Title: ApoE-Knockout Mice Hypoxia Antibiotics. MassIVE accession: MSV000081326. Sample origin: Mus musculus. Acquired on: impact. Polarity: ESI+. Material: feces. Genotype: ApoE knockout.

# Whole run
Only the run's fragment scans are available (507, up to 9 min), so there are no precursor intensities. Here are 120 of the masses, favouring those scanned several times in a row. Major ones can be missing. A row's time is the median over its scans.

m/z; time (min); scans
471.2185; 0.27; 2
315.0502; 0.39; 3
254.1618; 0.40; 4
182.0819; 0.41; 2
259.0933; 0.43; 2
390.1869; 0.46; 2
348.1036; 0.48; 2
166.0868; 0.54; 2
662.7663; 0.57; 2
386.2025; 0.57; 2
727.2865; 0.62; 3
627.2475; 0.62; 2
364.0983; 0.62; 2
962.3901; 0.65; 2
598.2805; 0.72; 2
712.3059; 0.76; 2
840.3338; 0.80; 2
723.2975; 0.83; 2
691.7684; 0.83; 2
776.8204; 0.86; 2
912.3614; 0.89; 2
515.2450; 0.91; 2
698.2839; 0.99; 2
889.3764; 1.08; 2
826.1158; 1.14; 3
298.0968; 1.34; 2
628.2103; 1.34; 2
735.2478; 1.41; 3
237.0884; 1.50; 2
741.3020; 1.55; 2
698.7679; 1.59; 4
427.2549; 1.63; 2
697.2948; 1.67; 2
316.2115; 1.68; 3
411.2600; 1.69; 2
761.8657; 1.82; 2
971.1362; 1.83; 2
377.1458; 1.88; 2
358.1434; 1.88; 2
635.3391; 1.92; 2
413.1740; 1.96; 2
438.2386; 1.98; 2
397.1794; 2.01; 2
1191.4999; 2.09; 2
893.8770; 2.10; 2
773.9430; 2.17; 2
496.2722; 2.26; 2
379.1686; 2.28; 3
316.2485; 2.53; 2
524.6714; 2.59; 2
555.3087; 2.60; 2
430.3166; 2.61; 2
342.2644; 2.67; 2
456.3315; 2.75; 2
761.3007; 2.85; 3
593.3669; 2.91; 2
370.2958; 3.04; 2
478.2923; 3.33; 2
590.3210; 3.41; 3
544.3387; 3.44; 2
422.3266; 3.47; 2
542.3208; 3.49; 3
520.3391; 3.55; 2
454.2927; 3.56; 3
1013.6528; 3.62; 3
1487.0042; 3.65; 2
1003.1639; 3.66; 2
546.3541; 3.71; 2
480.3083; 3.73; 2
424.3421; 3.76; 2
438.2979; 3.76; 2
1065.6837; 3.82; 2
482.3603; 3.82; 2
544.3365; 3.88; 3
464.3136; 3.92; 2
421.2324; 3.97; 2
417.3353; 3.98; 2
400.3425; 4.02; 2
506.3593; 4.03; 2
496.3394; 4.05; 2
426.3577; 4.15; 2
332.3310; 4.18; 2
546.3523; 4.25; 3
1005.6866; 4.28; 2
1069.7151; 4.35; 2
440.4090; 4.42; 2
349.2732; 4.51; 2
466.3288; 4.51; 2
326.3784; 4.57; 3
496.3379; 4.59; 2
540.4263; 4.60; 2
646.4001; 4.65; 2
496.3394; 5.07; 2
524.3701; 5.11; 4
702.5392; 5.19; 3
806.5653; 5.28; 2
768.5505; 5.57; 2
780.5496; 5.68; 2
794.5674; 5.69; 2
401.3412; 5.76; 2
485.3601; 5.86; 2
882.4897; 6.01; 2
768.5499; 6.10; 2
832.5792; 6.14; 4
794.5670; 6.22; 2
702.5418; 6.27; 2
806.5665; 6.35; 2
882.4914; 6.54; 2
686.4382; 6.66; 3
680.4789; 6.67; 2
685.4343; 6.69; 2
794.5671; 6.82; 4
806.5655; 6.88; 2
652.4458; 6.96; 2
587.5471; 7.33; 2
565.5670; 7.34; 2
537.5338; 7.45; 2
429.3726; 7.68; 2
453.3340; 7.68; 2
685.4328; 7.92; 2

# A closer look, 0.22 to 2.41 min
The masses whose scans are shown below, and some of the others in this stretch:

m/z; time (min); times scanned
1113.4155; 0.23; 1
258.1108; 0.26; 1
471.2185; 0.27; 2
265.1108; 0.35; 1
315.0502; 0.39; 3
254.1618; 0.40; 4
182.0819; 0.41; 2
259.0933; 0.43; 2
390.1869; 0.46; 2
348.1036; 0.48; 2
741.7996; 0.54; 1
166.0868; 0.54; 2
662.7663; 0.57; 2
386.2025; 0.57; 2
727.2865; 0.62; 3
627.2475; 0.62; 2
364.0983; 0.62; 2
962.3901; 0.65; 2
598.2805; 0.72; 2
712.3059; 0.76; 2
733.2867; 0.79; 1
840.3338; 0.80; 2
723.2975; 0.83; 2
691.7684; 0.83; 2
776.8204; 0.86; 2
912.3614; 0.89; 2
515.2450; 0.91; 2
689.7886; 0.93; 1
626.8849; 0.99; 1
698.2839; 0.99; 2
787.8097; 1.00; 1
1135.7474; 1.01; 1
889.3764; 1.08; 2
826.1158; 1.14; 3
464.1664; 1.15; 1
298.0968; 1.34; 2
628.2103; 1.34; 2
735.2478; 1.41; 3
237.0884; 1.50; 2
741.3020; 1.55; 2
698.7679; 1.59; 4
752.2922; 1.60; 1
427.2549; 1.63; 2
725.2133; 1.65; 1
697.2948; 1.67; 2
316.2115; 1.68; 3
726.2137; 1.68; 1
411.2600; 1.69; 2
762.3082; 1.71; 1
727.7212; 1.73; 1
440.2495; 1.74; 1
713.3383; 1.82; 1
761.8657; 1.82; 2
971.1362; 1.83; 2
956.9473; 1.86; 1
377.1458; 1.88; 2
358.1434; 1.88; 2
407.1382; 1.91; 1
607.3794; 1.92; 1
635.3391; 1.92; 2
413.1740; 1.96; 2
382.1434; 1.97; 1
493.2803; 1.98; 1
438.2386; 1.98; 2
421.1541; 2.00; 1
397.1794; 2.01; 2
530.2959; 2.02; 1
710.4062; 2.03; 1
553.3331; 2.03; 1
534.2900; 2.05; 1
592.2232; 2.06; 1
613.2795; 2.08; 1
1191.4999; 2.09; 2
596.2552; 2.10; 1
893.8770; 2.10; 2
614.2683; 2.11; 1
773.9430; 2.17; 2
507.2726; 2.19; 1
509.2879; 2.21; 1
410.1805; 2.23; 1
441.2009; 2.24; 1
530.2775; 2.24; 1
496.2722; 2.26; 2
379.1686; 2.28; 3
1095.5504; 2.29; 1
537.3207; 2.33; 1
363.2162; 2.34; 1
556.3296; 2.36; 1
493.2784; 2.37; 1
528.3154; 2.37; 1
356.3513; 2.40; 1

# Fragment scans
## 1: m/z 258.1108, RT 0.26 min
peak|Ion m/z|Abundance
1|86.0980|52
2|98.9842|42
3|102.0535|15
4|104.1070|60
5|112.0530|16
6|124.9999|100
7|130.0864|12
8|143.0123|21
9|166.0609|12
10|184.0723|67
Mass differences fit C6H10O4 to 112.0530. Assigned product ions: 130.0864 C6H12NO2+, 124.9999 C2H6O4P+, 104.1070 C5H14NO+, 98.9842 H4O4P+. The ion is C8H21NO6P+.

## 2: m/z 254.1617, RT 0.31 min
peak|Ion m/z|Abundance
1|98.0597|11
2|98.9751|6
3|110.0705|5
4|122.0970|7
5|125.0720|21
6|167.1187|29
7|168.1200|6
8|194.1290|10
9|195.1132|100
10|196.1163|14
Fragments: 195.1132 C10H15N2O2+, 167.1187 C9H15N2O+. [M+H]+ of C11H19N5O2; a weak lead is Verpacamide A, NC(N)=NCCCC1NC(=O)C2CCCN2C1=O or something close to it.

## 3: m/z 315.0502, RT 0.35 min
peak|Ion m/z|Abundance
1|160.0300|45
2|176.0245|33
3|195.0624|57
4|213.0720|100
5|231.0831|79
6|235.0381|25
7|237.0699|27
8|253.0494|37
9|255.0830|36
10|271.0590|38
Best ion formula, uncertain: C16H11O7+. This scan alone may not settle the call. Much of the strong signal is not assigned to this ion.

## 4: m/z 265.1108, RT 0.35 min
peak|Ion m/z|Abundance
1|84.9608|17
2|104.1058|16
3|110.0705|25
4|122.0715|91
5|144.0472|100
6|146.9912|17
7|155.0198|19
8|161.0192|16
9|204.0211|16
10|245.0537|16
Assigned product ions: 144.0472 C6H10NOS+, 122.0715 C6H8N3+. Best ion formula, uncertain: C12H17N4OS+.

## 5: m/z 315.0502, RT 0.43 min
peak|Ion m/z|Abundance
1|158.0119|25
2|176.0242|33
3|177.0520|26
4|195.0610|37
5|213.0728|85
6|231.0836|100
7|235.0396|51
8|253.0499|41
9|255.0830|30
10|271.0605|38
Mass differences fit CO2 to 271.0605. Best ion formula, uncertain: C16H11O7+. This scan alone may not settle the call. Much of the strong signal is not assigned to this ion.

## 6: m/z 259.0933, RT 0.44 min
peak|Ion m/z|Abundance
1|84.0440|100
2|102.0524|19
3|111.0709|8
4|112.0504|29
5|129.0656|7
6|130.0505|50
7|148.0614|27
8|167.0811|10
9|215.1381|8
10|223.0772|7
Mass differences fit C5H7NO3 to 130.0505. The ion is C10H15N2O6+. This scan alone may not settle the call.
Candidates, with the chance of each: 0.25 .gamma.-Glutamyl-L-glutamic Acid, NC(CCC(=O)NC(CCC(=O)O)C(=O)O)C(=O)O as [M+H-H2O]+; 0.04 O=C(O)CCC1N=C(O)C(CCC(=O)O)N=C1O as [M+H]+; 0.71 none of these

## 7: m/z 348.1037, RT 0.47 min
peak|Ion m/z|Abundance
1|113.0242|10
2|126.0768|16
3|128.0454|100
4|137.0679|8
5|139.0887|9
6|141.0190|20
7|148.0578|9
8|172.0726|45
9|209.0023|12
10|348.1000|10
Mass differences fit C6H8O6 to 172.0726. Fragment formulas: 172.0726 C6H10N3O3+, 141.0190 C6H5O4+, 128.0454 C4H6N3O2+, 113.0242 C5H5O3+. Best ion formula, uncertain: C12H18N3O9+.
Candidates for C12H17N3O9 [M+H]+, with the chance of each: 0.40 Cc1ncc([N+](=O)[O-])n1CCOC1OC(C(=O)O)C(O)C(O)C1O; 0.04 Cc1nc([N+](=O)[O-])cn1CCOC1OC(C(=O)O)C(O)C(O)C1O (in silico); 0.56 none of these

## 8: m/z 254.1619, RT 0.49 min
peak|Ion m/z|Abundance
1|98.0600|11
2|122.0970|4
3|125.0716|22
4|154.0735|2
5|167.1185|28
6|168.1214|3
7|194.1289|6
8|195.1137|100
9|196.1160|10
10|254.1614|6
[M+H]+ of C11H19N5O2; a weak lead is Verpacamide A, NC(N)=NCCCC1NC(=O)C2CCCN2C1=O or something close to it. Class: Carboxylic acids and derivatives.

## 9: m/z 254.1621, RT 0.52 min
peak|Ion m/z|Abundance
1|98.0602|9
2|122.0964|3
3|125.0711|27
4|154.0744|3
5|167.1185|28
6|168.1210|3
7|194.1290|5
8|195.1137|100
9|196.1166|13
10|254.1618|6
Peaks explained: 195.1137 C10H15N2O2+, 167.1185 C9H15N2O+, 125.0711 C6H9N2O+, 98.0602 C5H8NO+. [M+H]+ of C11H19N5O2; a weak lead is Verpacamide A, NC(N)=NCCCC1NC(=O)C2CCCN2C1=O or something close to it.

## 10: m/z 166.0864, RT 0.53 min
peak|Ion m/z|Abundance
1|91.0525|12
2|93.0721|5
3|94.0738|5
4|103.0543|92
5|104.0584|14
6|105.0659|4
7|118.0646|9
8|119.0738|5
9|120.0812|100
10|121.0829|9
Mass differences fit CH2O2 to 120.0812. C9H12NO2+; most likely C9H11NO2 as [M+H]+. No structure assigned. This scan alone may not settle the call.
Candidates for C9H11NO2 [M+H]+, with the chance of each: 0.30 Phenylalanine, NC(Cc1ccccc1)C(=O)O; 0.70 none of these

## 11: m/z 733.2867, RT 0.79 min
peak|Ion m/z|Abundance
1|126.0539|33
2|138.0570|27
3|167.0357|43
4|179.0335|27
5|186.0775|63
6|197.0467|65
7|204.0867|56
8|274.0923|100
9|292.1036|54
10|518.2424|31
Best ion formula, uncertain: C28H49N2O20+.

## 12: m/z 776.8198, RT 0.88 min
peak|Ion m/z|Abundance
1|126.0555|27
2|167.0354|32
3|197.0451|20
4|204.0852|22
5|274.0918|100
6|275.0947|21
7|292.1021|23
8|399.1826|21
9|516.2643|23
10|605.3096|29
By mass alone: 126.0555 C6H8NO2+.

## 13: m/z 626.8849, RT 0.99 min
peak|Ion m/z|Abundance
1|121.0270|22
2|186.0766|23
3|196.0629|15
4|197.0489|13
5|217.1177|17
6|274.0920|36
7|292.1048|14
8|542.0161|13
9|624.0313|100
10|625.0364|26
Unassigned.

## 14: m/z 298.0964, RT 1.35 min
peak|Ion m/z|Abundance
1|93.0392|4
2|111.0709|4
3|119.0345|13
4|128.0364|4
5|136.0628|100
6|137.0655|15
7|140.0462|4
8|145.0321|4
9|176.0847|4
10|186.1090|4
Fragments: 136.0628 C5H6N5+, 119.0345 C5H3N4+. Likely 5'-methylthioadenosine, CSCC1OC(n2cnc3c(N)ncnc32)C(O)C1O (C11H15N5O3S, [M+H]+).
Candidates for C11H15N5O3S [M+H]+, with the chance of each: 0.71 5'-methylthioadenosine, CSCC1OC(n2cnc3c(N)ncnc32)C(O)C1O; 0.29 none of these

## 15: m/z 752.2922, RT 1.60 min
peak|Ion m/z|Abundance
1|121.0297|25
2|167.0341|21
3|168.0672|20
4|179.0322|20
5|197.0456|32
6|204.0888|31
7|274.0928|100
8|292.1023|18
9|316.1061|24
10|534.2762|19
No annotation.

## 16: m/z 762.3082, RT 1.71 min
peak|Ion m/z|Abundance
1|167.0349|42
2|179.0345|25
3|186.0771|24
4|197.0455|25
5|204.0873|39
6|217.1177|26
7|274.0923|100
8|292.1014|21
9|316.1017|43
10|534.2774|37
Not annotated.

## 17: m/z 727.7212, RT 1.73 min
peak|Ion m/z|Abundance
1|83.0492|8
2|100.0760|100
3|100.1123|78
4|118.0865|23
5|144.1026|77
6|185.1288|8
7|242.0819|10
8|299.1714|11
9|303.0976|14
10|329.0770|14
By mass alone: 144.1026 C7H14NO2+, 118.0865 C5H12NO2+, 100.1123 C6H14N+, 100.0760 C5H10NO+.

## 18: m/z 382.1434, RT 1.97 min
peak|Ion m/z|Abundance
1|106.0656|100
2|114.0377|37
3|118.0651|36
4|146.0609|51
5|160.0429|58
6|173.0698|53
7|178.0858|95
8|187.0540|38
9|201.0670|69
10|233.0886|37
C17H24N3O5S+; most likely C17H23N3O5S as [M+H]+. No structure assigned. Class: Carboxylic acids and derivatives. This scan alone may not settle the call.

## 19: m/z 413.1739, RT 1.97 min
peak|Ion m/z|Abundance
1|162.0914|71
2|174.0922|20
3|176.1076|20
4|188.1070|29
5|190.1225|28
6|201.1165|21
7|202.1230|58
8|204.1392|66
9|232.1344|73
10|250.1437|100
Best ion formula, uncertain: C19H29N2O6S+. This scan alone may not settle the call.

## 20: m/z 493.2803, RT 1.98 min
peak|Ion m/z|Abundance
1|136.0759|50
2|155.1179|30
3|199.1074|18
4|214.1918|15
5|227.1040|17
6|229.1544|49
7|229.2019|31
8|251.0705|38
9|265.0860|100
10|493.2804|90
Fragment formulas: 265.0860 C17H13O3+, 136.0759 C8H10NO+. Best ion formula, uncertain: C28H37N4O4+.
Candidates for C28H36N4O4 [M+H]+, with the chance of each: 0.15 O=C1C2c3cc(ccc3OC2c2ccc(O)cc2)C2CC(O)=NCCCN1CCCCNCCCN2; 0.04 O=C1CC2NCCCNCCCCN(CCCN1)C(=O)C1c3c(cccc32)OC1c1ccc(O)cc1; 0.04 O=C1CC2NCCCNCCCCN(CCCN1)C(=O)C=Cc1ccc(O)c(c1)Oc1ccc2cc1; 0.77 none of these

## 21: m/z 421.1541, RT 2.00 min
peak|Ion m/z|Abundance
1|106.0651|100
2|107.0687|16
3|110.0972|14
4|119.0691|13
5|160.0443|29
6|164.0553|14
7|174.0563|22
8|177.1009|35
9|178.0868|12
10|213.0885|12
Best ion formula, uncertain: C19H25N4O5S+.
Candidates for C19H24N4O5S [M+H]+, with the chance of each: 0.34 CC(N)C(=O)NC(C(=O)NC1C(=O)N2C1SC(C)(C)C2C(=O)O)c1ccccc1; 0.66 none of these

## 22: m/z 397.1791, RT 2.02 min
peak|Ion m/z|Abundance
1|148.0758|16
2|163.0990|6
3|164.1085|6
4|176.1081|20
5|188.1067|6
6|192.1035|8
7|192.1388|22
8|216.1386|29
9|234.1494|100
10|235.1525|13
Best ion formula, uncertain: C19H29N2O5S+.

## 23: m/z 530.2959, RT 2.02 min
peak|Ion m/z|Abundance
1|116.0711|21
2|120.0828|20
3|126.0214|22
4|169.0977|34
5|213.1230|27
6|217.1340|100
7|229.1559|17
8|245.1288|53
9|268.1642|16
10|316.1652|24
Fragments: 245.1288 C14H17N2O2+, 217.1340 C13H17N2O+, 213.1230 C10H17N2O3+, 169.0977 C8H13N2O2+. C27H40N5O6+; most likely C27H39N5O6 as [M+H]+. No structure assigned.
Candidates for C27H39N5O6 [M+H]+, with the chance of each: 0.44 CC(NC(=O)C(N)C(C)C)C(=O)N1CCCC1C(=O)NC(Cc1ccccc1)C(=O)N1CCCC1C(=O)O; 0.04 CC(NC(=O)C1CCCN1C(=O)C(N)Cc1ccccc1)C(=O)NC(C(=O)N1CCCC1C(=O)O)C(C)C (in silico); 0.52 none of these

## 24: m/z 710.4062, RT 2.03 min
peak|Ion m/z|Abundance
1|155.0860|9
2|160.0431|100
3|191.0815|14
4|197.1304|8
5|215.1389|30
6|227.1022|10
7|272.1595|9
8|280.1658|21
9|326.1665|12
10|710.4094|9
C33H56N7O10+; most likely C33H55N7O10 as [M+H]+. No structure assigned. Much of the strong signal is not assigned to this ion.

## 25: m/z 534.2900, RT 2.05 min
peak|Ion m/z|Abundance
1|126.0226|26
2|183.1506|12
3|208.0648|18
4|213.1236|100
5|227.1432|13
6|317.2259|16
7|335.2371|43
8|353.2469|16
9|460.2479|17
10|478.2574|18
C26H40N5O7+; most likely C26H39N5O7 as [M+H]+. No structure assigned.
Candidates for C26H39N5O7 [M+H]+, with the chance of each: 0.07 CC(C)CC(NC(=O)C1CCCN1C(=O)C1CCC(=O)N1)C(=O)N1CCCC1C(=O)N1CCCC1C(=O)O (in silico); 0.05 CCC(C)C(NC(=O)C1CCCN1C(=O)C1CCC(=O)N1)C(=O)N1CCCC1C(=O)N1CCCC1C(=O)O (in silico); 0.88 none of these

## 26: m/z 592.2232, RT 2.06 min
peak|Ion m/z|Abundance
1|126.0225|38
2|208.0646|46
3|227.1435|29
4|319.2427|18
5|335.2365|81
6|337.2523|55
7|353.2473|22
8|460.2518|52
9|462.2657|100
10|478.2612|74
Best ion formula, uncertain: C26H42NO10S2+. This scan alone may not settle the call.

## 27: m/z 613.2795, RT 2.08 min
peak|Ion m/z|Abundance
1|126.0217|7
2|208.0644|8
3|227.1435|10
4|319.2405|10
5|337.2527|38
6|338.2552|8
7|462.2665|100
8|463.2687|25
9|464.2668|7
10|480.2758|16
[M+NH4]+ of C26H45NO10S2; a weak lead is 3-Sulfocholyltaurine, CC(CCC(=O)NCCS(=O)(=O)O)C1CCC2C3C(O)CC4CC(OS(=O)(=O)O)CCC4(C)C3CC(O)C12C or something close to it.
Candidates for C26H45NO10S2 [M+NH4]+, with the chance of each: 0.28 3-Sulfocholyltaurine, CC(CCC(=O)NCCS(=O)(=O)O)C1CCC2C3C(O)CC4CC(OS(=O)(=O)O)CCC4(C)C3CC(O)C12C; 0.14 CC(CCC(=O)NCCS(=O)(=O)O)C1CCC2C3C(OS(=O)(=O)O)CC4CC(O)CCC4(C)C3CC(O)C12C; 0.03 CC(CCC(=O)NCCS(=O)(=O)O)C1CCC2C3C(O)CC4CC(O)CCC4(C)C3CC(OS(=O)(=O)O)C12C (in silico); 0.55 none of these

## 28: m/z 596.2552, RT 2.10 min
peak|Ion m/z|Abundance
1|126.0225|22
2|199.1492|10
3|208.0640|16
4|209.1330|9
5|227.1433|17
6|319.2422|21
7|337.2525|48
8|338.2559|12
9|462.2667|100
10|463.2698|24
Elutes with scan 27, and the two masses fit one molecule, C26H45NO10S2, as [M+NH4]+ there and [M+H]+ here. [M+H]+ of C26H45NO10S2; a weak lead is 3-Sulfocholyltaurine, CC(CCC(=O)NCCS(=O)(=O)O)C1CCC2C3C(O)CC4CC(OS(=O)(=O)O)CCC4(C)C3CC(O)C12C or something close to it. Class: Steroids and steroid derivatives.
Candidates for C26H45NO10S2 [M+H]+, with the chance of each: 0.40 3-Sulfocholyltaurine, CC(CCC(=O)NCCS(=O)(=O)O)C1CCC2C3C(O)CC4CC(OS(=O)(=O)O)CCC4(C)C3CC(O)C12C; 0.13 CC(CCC(=O)NCCS(=O)(=O)O)C1CCC2C3C(OS(=O)(=O)O)CC4CC(O)CCC4(C)C3CC(O)C12C; 0.06 CC(CCC(=O)NCCS(=O)(=O)O)C1CCC2C3C(OS(=O)(=O)O)C(O)C4CC(O)CCC4(C)C3CCC12C; 0.41 none of these

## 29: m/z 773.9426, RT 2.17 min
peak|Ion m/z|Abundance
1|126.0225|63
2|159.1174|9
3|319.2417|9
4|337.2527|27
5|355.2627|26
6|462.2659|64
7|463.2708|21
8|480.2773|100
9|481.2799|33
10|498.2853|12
By mass alone: 159.1174 C12H15+.

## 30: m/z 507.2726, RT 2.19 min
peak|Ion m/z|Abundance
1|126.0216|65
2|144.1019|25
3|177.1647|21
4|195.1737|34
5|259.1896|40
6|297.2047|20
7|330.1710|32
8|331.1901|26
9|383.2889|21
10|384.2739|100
C23H43N2O8S+; most likely C23H42N2O8S as [M+H]+. No structure assigned. This scan alone may not settle the call.

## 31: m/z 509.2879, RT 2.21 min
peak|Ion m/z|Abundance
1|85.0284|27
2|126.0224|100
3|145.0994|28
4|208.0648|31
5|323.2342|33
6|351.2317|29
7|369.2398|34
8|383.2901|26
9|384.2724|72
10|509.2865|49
C23H45N2O8S+; most likely C23H44N2O8S as [M+H]+. No structure assigned. This scan alone may not settle the call.
Candidates for C23H44N2O8S [M+H]+, with the chance of each: 0.18 C[N+](C)(C)CC(CC(=O)[O-])OC(=O)CCCCCCCCCCCCC(=O)NCCS(=O)(=O)O (in silico); 0.82 none of these

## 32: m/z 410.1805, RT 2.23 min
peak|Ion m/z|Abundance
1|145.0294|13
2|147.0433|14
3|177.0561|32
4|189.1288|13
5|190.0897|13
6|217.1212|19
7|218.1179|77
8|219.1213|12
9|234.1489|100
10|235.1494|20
Mass differences fit C6H8O6 to 234.1489. Best ion formula, uncertain: C20H28NO8+. This scan alone may not settle the call.

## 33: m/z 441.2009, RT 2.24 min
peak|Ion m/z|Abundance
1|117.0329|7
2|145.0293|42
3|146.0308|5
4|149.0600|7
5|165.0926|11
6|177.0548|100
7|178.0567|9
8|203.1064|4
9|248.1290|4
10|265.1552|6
Diagnostic: 177.0548 feruloyl acylium. C24H28N2O6, [M+H]+: Diferuloyl putrescine or an isomer (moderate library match). COc1cc(C=CC(=O)NCCCCNC(=O)C=Cc2ccc(O)c(OC)c2)ccc1O

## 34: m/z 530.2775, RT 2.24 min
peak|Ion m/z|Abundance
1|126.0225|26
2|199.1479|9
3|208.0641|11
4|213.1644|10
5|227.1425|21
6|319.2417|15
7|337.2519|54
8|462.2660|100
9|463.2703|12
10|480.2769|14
Best ion formula, uncertain: C26H44NO8S+. Another ion of the same compound would help confirm this.

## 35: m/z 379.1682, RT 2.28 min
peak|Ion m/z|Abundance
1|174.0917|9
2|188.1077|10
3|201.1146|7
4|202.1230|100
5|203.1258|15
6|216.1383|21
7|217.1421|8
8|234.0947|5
C19H27N2O4S+; most likely C19H26N2O4S as [M+H]+. No structure assigned. This scan alone may not settle the call.

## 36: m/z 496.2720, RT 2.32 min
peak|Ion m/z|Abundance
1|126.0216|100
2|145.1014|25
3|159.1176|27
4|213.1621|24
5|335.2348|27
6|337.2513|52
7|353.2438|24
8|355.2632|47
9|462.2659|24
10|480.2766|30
Best ion formula, uncertain: C26H42NO6S+.

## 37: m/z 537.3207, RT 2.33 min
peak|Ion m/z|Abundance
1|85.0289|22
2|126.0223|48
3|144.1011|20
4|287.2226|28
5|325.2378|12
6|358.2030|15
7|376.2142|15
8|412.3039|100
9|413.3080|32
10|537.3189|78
Peaks explained: 376.2142 C18H34NO5S+, 325.2378 C19H33O4+, 287.2226 C16H31O4+, 126.0223 C2H8NO3S+, 85.0289 C4H5O2+. C25H49N2O8S+; most likely C25H48N2O8S as [M+H]+. No structure assigned.
Candidates for C25H48N2O8S [M+H]+, with the chance of each: 0.22 C[N+](C)(C)CC(CC(=O)[O-])OC(=O)CCCCCCCCCCCCCCC(=O)NCCS(=O)(=O)O (in silico); 0.78 none of these

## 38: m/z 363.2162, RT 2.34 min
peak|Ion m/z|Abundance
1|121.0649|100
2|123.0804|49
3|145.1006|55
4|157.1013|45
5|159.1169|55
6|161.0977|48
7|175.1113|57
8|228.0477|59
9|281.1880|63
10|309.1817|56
Assigned product ions: 175.1113 C12H15O+, 121.0649 C8H9O+. The ion is C21H31O5+.

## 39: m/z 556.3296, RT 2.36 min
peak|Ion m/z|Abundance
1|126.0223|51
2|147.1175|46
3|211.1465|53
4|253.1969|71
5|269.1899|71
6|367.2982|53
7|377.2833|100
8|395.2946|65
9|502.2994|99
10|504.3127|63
C29H50NO7S+; most likely C29H49NO7S as [M+H]+. No structure assigned. Class: Steroids and steroid derivatives.
Candidates for C29H49NO7S [M+H]+, with the chance of each: 0.07 CC(=CCCC(C)C1CCC2C3C(O)C(O)C4CC(O)CCC4(C)C3CCC12C)C(=O)NCCS(=O)(=O)O (in silico); 0.03 CC(CCCC(C)C1CCC2C3C(=O)CC4CC(O)CCC4(C)C3CC(O)C12C)C(=O)NCCS(=O)(=O)O (in silico); 0.90 none of these

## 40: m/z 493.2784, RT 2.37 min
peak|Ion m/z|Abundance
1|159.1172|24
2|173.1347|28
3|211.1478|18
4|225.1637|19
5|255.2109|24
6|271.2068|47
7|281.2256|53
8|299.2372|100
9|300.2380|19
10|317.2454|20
Assigned product ions: 299.2372 C21H31O+, 281.2256 C21H29+, 271.2068 C19H27O+, 159.1172 C12H15+. Best ion formula, uncertain: C27H41O8+. Class: Steroids and steroid derivatives.
Candidates, with the chance of each: 0.09 CC(=O)C1CCC2C3CC=C4CC(OC5OC(C(=O)O)C(O)C(O)C5O)CCC4(C)C3CCC12C as [M+H]+ (in silico); 0.03 17alpha-hydroxypregnanolone glucuronide, CC(=O)C1(O)CCC2C3CCC4CC(OC5OC(C(=O)O)C(O)C(O)C5O)CCC4(C)C3CCC21C as [M+H-H2O]+; 0.88 none of these

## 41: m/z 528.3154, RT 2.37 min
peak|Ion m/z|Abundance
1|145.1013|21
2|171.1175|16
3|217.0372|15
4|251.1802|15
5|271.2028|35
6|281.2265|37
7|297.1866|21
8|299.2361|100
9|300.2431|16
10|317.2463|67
Peaks explained: 299.2361 C21H31O+, 281.2265 C21H29+, 171.1175 C13H15+, 145.1013 C11H13+. Best ion formula, uncertain: C27H46NO9+.
Candidates for C27H42O9 [M+NH4]+, with the chance of each: 0.14 17alpha-hydroxypregnanolone glucuronide, CC(=O)C1(O)CCC2C3CCC4CC(OC5OC(C(=O)O)C(O)C(O)C5O)CCC4(C)C3CCC21C; 0.86 none of these

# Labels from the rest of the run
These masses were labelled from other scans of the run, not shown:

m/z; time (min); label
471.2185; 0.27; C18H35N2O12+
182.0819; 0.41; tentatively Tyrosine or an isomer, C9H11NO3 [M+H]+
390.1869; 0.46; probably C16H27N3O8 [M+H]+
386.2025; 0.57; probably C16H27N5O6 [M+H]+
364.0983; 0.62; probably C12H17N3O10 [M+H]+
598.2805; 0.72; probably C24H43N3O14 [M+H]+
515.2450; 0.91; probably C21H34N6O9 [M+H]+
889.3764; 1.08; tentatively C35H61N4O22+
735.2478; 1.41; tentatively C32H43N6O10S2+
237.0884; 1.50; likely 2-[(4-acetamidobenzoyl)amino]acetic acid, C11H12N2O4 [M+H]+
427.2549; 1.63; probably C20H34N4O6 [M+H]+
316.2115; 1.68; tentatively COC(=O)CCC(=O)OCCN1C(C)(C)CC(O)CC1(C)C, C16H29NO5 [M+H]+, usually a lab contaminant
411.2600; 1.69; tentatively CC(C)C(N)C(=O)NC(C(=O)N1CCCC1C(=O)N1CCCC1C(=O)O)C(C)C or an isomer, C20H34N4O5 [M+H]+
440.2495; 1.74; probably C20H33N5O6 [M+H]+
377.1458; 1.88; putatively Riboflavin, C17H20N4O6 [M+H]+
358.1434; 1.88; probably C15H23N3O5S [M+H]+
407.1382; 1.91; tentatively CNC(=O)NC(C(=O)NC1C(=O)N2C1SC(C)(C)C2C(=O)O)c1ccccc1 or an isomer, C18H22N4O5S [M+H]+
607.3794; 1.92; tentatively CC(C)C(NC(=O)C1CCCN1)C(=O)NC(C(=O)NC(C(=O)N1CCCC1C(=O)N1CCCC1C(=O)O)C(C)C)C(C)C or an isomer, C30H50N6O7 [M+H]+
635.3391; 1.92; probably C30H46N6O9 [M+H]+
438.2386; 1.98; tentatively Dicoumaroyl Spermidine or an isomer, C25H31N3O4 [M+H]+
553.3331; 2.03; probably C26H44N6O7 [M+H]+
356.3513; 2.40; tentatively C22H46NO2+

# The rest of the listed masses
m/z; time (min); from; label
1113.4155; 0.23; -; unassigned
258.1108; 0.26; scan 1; probably C8H21NO6P+
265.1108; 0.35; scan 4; tentatively C12H17N4OS+
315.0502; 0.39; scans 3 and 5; tentatively C16H11O7+ (the spectrum may be mixed)
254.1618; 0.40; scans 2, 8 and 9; tentatively Verpacamide A or an isomer, C11H19N5O2 [M+H]+
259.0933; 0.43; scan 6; probably C10H15N2O6+
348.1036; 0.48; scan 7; tentatively C12H18N3O9+
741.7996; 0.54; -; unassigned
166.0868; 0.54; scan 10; probably C9H11NO2 [M+H]+
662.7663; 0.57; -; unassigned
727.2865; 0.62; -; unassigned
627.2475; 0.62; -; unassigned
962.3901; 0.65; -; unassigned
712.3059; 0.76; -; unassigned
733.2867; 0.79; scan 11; tentatively C28H49N2O20+
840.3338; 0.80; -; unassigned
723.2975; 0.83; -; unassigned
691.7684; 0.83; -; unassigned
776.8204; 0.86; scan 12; unassigned
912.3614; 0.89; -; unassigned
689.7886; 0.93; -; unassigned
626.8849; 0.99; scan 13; unassigned
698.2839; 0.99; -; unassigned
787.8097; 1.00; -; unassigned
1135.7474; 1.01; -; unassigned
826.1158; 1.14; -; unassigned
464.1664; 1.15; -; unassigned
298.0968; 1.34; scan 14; likely 5'-methylthioadenosine, C11H15N5O3S [M+H]+
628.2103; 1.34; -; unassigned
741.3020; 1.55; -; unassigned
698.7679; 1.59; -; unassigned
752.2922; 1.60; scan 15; unassigned
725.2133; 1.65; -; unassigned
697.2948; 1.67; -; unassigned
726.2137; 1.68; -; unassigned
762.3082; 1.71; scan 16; unassigned
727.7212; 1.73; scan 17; unassigned
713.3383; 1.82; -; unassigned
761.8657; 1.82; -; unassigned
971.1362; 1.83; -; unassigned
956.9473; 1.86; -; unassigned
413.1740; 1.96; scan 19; tentatively C19H29N2O6S+
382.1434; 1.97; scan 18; probably C17H23N3O5S [M+H]+
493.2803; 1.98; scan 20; tentatively C28H37N4O4+
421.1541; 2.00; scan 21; tentatively C19H25N4O5S+
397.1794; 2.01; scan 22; tentatively C19H29N2O5S+
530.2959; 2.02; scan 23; probably C27H39N5O6 [M+H]+
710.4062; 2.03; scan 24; probably C33H55N7O10 [M+H]+ (the spectrum may be mixed)
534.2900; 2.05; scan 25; probably C26H39N5O7 [M+H]+
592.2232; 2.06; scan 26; tentatively C26H42NO10S2+
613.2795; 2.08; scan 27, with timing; probably [M+NH4]+ of the molecule that gives 596.2552 (tentatively 3-Sulfocholyltaurine or an isomer)
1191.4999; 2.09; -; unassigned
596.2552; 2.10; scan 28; tentatively 3-Sulfocholyltaurine or an isomer, C26H45NO10S2 [M+H]+
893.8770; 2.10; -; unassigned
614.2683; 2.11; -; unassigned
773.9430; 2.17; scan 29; unassigned
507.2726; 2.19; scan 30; probably C23H42N2O8S [M+H]+
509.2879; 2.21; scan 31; probably C23H44N2O8S [M+H]+
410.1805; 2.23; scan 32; tentatively C20H28NO8+
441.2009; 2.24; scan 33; tentatively Diferuloyl putrescine or an isomer, C24H28N2O6 [M+H]+
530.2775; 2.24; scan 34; tentatively C26H44NO8S+
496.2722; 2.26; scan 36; tentatively C26H42NO6S+
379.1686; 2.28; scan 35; probably C19H26N2O4S [M+H]+
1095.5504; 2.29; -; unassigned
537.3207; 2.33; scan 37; probably C25H48N2O8S [M+H]+
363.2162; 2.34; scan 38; probably C21H31O5+
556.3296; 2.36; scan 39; probably C29H49NO7S [M+H]+
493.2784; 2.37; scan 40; tentatively C27H41O8+
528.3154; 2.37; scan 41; tentatively C27H46NO9+

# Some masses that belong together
- At 2.10 min, 2 masses probably come from one molecule, tentatively 3-Sulfocholyltaurine or an isomer (C26H45NO10S2): 596.2552 [M+H]+ and 613.2795 [M+NH4]+.